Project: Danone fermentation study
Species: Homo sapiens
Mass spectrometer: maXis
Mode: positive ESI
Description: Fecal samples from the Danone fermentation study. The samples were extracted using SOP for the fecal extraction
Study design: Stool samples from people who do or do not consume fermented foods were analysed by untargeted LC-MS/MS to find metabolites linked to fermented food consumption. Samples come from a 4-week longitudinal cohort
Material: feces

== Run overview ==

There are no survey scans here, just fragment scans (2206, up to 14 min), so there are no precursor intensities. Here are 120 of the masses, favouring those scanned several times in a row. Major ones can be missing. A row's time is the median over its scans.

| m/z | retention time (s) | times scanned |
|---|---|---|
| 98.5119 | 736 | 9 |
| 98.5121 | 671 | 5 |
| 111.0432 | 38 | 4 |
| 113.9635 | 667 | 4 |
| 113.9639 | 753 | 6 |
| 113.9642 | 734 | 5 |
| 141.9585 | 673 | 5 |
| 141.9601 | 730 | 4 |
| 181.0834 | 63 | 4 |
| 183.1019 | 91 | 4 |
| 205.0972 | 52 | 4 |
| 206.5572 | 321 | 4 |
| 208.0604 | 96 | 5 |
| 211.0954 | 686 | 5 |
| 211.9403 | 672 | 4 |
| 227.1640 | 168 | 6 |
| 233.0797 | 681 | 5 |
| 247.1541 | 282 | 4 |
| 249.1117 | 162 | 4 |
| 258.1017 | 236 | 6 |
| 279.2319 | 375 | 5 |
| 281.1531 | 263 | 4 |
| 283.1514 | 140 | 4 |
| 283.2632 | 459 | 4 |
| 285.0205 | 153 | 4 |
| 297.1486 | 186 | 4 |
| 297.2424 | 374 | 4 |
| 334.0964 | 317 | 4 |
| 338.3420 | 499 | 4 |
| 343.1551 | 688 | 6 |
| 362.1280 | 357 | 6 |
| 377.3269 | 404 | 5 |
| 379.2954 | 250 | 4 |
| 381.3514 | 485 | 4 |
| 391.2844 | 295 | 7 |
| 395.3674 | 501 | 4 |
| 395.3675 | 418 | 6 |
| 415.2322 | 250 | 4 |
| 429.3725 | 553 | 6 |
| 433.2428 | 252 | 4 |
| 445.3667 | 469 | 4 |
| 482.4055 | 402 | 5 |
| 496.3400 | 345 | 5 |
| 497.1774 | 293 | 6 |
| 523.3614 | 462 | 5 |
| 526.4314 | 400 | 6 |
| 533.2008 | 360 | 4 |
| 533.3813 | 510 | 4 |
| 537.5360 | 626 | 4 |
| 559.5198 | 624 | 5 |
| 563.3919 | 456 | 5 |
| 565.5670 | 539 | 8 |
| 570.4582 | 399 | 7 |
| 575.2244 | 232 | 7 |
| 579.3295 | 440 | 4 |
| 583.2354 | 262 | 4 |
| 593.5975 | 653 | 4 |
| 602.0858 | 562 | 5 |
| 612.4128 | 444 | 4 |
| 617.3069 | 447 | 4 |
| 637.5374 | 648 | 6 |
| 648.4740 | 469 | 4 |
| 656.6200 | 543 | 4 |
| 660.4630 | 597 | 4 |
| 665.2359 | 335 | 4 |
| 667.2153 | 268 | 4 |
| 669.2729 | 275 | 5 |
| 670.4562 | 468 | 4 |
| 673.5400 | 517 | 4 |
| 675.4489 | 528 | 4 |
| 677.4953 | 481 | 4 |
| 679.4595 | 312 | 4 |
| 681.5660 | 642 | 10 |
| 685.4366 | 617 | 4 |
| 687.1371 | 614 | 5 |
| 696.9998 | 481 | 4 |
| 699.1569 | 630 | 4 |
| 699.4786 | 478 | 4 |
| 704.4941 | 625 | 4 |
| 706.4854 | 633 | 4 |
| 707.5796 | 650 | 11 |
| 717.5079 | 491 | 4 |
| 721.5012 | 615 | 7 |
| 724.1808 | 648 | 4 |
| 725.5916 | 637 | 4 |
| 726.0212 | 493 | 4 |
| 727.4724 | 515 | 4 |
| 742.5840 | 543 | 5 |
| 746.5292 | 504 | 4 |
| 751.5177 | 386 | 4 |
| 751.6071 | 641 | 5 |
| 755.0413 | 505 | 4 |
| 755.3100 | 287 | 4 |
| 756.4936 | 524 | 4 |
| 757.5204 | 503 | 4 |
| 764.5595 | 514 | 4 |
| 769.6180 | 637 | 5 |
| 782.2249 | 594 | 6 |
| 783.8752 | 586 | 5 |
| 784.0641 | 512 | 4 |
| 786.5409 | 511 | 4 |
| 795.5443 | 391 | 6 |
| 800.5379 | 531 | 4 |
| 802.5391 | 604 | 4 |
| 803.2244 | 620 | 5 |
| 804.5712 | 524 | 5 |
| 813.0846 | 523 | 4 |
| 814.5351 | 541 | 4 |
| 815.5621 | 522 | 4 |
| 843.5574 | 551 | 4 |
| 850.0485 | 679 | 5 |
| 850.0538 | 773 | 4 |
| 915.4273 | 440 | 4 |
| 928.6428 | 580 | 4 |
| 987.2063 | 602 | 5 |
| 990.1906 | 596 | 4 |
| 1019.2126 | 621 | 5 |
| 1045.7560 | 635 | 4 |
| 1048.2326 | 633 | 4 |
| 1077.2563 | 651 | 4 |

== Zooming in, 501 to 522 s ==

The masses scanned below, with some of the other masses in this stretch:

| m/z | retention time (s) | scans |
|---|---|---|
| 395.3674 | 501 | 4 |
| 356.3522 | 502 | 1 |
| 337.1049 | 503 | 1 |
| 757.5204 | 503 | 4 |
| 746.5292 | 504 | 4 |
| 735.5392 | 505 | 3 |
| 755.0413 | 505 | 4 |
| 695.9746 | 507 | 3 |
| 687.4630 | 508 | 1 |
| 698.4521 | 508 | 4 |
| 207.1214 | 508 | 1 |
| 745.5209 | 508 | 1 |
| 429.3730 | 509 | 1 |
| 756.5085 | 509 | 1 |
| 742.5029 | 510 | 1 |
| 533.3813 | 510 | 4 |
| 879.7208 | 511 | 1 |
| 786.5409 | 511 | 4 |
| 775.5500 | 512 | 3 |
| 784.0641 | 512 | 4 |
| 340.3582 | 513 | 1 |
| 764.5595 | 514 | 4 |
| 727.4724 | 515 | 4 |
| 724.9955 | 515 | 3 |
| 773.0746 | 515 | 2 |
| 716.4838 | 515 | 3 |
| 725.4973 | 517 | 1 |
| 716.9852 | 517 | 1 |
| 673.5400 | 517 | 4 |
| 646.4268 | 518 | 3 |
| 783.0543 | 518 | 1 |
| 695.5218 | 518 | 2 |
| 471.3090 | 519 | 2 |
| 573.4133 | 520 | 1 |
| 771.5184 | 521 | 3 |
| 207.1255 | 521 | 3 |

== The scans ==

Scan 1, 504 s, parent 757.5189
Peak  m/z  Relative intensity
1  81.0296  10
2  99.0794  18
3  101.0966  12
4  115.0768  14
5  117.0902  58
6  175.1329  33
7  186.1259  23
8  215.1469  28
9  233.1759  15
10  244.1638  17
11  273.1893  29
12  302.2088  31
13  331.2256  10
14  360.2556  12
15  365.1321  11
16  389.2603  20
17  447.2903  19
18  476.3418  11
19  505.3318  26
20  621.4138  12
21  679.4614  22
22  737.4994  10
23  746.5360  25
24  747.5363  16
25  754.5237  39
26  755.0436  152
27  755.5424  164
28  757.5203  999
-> Ion formula probably C41H75NO9P+. What was isolated is the M+1 isotope of that ion.

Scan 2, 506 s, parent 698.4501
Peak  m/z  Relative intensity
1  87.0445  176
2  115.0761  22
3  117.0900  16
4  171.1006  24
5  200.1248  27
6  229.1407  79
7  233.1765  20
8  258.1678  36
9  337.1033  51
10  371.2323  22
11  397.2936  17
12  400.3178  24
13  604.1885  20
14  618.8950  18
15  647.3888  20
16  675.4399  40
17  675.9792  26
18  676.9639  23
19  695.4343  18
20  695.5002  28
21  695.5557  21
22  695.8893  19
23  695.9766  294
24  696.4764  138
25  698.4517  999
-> By mass alone: 115.0761 C6H11O2+, 87.0445 C4H7O2+.

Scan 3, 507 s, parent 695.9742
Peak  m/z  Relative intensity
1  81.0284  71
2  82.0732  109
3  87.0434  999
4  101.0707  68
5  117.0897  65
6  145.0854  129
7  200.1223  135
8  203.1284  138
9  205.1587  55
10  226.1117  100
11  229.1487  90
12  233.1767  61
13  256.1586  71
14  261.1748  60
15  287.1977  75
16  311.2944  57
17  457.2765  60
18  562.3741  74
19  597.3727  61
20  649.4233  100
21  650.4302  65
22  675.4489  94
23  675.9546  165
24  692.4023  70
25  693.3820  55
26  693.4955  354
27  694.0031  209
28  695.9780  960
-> By mass alone: 101.0707 C4H9N2O+, 87.0434 C4H7O2+.

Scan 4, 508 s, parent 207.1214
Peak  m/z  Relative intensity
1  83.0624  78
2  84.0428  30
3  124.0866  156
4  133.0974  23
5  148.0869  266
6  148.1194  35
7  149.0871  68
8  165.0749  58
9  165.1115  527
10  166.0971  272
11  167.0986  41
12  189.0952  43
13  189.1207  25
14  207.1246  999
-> Neutral losses: C2H2O to 165.1115, C3H6 to 165.0749. By mass alone: 124.0866 C6H10N3+.

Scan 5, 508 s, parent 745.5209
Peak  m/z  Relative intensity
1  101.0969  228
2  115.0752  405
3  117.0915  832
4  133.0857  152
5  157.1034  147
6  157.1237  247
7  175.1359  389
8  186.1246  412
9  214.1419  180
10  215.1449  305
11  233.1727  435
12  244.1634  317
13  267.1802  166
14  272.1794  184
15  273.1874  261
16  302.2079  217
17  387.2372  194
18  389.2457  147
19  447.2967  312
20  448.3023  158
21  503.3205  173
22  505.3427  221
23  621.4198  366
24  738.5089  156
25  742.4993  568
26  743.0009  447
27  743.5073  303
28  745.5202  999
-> By mass alone: 117.0915 C6H13O2+, 101.0969 C6H13O+.

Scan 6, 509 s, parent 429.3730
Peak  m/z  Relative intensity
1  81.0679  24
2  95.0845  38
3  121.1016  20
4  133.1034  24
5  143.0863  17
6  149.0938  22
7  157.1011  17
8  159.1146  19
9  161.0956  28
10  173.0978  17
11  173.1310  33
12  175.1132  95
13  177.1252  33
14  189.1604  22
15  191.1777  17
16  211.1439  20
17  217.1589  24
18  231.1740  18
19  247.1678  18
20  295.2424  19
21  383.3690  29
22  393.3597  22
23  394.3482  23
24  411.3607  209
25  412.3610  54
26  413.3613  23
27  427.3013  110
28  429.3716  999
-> The ion is C29H49O2+.

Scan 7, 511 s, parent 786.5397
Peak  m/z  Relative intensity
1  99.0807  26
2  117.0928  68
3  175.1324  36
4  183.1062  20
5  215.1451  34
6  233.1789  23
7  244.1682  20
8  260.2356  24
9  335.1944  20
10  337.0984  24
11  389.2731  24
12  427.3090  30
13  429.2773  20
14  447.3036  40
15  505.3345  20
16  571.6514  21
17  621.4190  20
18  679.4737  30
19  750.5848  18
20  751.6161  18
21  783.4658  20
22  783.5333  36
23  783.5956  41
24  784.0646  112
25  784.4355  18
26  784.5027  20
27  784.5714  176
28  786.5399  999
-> Ion formula probably C46H77NO7P+. A better scan would help confirm this.

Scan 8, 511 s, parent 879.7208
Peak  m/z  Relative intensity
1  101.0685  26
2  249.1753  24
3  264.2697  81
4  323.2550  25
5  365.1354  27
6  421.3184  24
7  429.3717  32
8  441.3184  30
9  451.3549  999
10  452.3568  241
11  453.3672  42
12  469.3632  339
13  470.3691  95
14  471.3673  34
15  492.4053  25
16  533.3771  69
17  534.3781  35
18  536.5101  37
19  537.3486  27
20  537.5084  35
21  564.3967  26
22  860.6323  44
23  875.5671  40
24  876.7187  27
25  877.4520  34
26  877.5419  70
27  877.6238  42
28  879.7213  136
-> Ion formula probably C58H96NaO4+. This ion alone may not settle the call.
Peak assignments: 469.3632: C29H50NaO3+ | 879.7213: C58H96NaO4+ precursor

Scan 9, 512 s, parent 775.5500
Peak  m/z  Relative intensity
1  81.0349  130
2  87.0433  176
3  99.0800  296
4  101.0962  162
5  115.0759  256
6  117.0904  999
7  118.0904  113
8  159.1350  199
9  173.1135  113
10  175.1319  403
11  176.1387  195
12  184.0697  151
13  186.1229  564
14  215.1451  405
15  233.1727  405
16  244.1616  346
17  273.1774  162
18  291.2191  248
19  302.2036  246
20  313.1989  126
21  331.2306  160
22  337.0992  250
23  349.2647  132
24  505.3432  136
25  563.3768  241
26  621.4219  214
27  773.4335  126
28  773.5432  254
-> By mass alone: 115.0759 C6H11O2+, 101.0962 C6H13O+, 87.0433 C4H7O2+.

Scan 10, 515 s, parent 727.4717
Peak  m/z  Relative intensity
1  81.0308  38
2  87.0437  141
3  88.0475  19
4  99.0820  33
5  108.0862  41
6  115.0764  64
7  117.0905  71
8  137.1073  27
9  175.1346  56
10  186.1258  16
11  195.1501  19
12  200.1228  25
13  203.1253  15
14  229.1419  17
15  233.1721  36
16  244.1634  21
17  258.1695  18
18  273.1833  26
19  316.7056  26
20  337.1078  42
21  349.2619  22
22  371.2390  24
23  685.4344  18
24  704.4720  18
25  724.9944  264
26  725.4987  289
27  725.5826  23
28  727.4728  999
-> By mass alone: 137.1073 C8H13N2+, 87.0437 C4H7O2+.

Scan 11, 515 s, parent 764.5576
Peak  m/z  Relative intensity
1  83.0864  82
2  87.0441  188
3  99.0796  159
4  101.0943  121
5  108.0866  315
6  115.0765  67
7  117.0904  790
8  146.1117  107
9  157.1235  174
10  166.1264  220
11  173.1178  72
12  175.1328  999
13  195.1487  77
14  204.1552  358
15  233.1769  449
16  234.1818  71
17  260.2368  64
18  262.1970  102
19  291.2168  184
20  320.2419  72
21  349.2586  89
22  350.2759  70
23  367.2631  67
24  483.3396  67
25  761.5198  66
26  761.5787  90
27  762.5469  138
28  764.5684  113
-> A weak lead: PC 36:4, C44H80NO8P, [M+H-H2O]+. A better scan would help confirm this.
Peak assignments: 83.0864: C6H11+ | 87.0441: C4H7O2+ | 99.0796: C6H11O+ | 117.0904: C6H13O2+ | 173.1178: C9H17O3+ | 175.1328: C9H19O3+ | 233.1769: C15H23NO+• | 260.2368: C18H30N+ | 367.2631: C25H35O2+

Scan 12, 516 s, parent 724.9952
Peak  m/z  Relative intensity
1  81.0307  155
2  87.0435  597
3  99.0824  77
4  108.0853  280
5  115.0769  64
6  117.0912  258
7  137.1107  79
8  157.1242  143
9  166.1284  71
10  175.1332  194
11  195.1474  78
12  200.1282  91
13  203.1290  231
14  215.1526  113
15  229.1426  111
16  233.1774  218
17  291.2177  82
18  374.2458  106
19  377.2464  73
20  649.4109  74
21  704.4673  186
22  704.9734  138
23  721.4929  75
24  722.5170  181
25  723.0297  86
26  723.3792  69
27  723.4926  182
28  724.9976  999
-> By mass alone: 117.0912 C6H13O2+, 87.0435 C4H7O2+.

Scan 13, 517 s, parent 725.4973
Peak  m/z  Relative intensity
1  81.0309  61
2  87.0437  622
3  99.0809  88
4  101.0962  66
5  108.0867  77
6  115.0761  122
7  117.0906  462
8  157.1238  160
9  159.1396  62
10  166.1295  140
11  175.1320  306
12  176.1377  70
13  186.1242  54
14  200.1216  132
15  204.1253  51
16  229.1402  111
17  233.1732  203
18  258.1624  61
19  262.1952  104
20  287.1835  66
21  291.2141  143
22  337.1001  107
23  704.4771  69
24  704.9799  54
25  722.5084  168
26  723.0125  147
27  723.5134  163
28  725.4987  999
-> Ion formula probably C39H74KO9+. This ion alone may not settle the call.

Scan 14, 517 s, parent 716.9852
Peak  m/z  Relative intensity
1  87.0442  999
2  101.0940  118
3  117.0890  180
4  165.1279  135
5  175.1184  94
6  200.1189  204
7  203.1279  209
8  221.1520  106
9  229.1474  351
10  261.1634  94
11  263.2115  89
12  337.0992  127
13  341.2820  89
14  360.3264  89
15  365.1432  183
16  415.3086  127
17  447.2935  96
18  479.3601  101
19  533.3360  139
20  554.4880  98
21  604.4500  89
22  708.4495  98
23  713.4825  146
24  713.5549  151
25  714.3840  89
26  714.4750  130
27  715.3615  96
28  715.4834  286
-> By mass alone: 165.1279 C11H17O+, 87.0442 C4H7O2+.

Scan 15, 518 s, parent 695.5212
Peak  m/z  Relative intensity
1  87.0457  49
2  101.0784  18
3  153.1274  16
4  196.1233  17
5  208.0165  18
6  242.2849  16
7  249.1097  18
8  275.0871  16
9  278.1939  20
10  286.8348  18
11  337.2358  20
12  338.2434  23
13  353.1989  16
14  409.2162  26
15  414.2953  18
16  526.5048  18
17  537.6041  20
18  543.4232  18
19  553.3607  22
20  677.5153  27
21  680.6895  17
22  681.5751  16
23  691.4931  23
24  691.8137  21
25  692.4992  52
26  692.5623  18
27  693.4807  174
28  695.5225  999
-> The ion is C42H72NaO6+. This ion alone may not settle the call.

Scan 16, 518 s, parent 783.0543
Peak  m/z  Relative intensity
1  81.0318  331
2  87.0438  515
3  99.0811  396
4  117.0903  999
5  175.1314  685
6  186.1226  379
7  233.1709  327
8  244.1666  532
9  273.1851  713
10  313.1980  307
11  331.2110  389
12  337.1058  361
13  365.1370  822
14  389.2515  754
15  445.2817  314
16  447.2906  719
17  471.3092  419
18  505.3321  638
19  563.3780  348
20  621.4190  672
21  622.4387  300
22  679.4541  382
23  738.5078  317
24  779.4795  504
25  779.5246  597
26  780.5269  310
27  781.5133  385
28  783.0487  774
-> By mass alone: 99.0811 C6H11O+, 87.0438 C4H7O2+.

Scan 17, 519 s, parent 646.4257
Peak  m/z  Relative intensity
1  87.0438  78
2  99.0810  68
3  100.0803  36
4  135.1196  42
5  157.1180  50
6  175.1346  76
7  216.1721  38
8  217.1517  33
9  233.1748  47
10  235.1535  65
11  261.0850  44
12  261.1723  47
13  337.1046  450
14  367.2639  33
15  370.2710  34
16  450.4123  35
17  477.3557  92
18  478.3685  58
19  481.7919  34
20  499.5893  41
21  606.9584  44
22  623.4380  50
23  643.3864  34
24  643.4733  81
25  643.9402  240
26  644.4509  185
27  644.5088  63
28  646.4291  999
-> By mass alone: 99.0810 C6H11O+, 87.0438 C4H7O2+.

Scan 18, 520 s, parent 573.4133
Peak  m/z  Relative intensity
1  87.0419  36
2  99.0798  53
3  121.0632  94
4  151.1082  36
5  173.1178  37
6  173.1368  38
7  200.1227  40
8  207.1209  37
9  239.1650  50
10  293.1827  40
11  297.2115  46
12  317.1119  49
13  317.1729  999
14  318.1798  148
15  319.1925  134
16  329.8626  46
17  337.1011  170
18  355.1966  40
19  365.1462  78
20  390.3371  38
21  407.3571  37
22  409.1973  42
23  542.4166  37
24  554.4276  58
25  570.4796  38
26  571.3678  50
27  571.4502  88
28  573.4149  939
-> Ion formula probably C33H58NaO6+.
Peak assignments: 99.0798: C6H11O+ | 121.0632: C6H10NaO+ | 239.1650: C14H23O3+ | 317.1729: C17H26NaO4+ | 318.1798: C17H27NaO4+• | 573.4149: C33H58NaO6+ precursor

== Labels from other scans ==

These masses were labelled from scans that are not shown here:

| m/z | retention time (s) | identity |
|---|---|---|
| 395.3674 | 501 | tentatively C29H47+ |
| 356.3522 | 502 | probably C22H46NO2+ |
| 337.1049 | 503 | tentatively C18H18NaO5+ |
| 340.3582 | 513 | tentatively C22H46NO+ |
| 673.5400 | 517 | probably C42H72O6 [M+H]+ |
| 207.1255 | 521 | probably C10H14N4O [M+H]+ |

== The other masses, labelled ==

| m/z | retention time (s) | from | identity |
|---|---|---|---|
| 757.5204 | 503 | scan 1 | perhaps an isotope peak of C41H75NO9P+ |
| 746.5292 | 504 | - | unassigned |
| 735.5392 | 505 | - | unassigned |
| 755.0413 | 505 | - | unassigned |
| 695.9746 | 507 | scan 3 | unassigned |
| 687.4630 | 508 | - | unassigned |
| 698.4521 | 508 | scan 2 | unassigned |
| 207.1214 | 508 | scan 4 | unassigned |
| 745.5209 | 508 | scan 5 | unassigned |
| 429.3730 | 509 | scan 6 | probably C29H49O2+ |
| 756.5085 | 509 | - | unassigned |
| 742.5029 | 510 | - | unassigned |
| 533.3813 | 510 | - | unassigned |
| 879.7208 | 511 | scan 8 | tentatively C58H96NaO4+ |
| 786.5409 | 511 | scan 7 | tentatively C46H77NO7P+ |
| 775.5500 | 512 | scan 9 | unassigned |
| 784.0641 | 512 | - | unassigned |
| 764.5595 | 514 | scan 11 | tentatively PC 36:4, C44H80NO8P [M+H-H2O]+ |
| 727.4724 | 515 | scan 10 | unassigned |
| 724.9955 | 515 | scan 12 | unassigned |
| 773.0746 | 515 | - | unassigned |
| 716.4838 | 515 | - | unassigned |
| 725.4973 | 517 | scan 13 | tentatively C39H74KO9+ |
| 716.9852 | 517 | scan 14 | unassigned |
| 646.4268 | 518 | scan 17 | unassigned |
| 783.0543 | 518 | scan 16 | unassigned |
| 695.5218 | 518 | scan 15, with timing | probably [M+Na]+ of the molecule that gives 673.5400 (C42H72O6) |
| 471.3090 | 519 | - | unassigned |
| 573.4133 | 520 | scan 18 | tentatively C33H58NaO6+ |
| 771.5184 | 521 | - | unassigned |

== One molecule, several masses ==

- At 517 s, 2 masses probably come from one molecule, C42H72O6: 673.5400 [M+H]+ and 695.5218 [M+Na]+.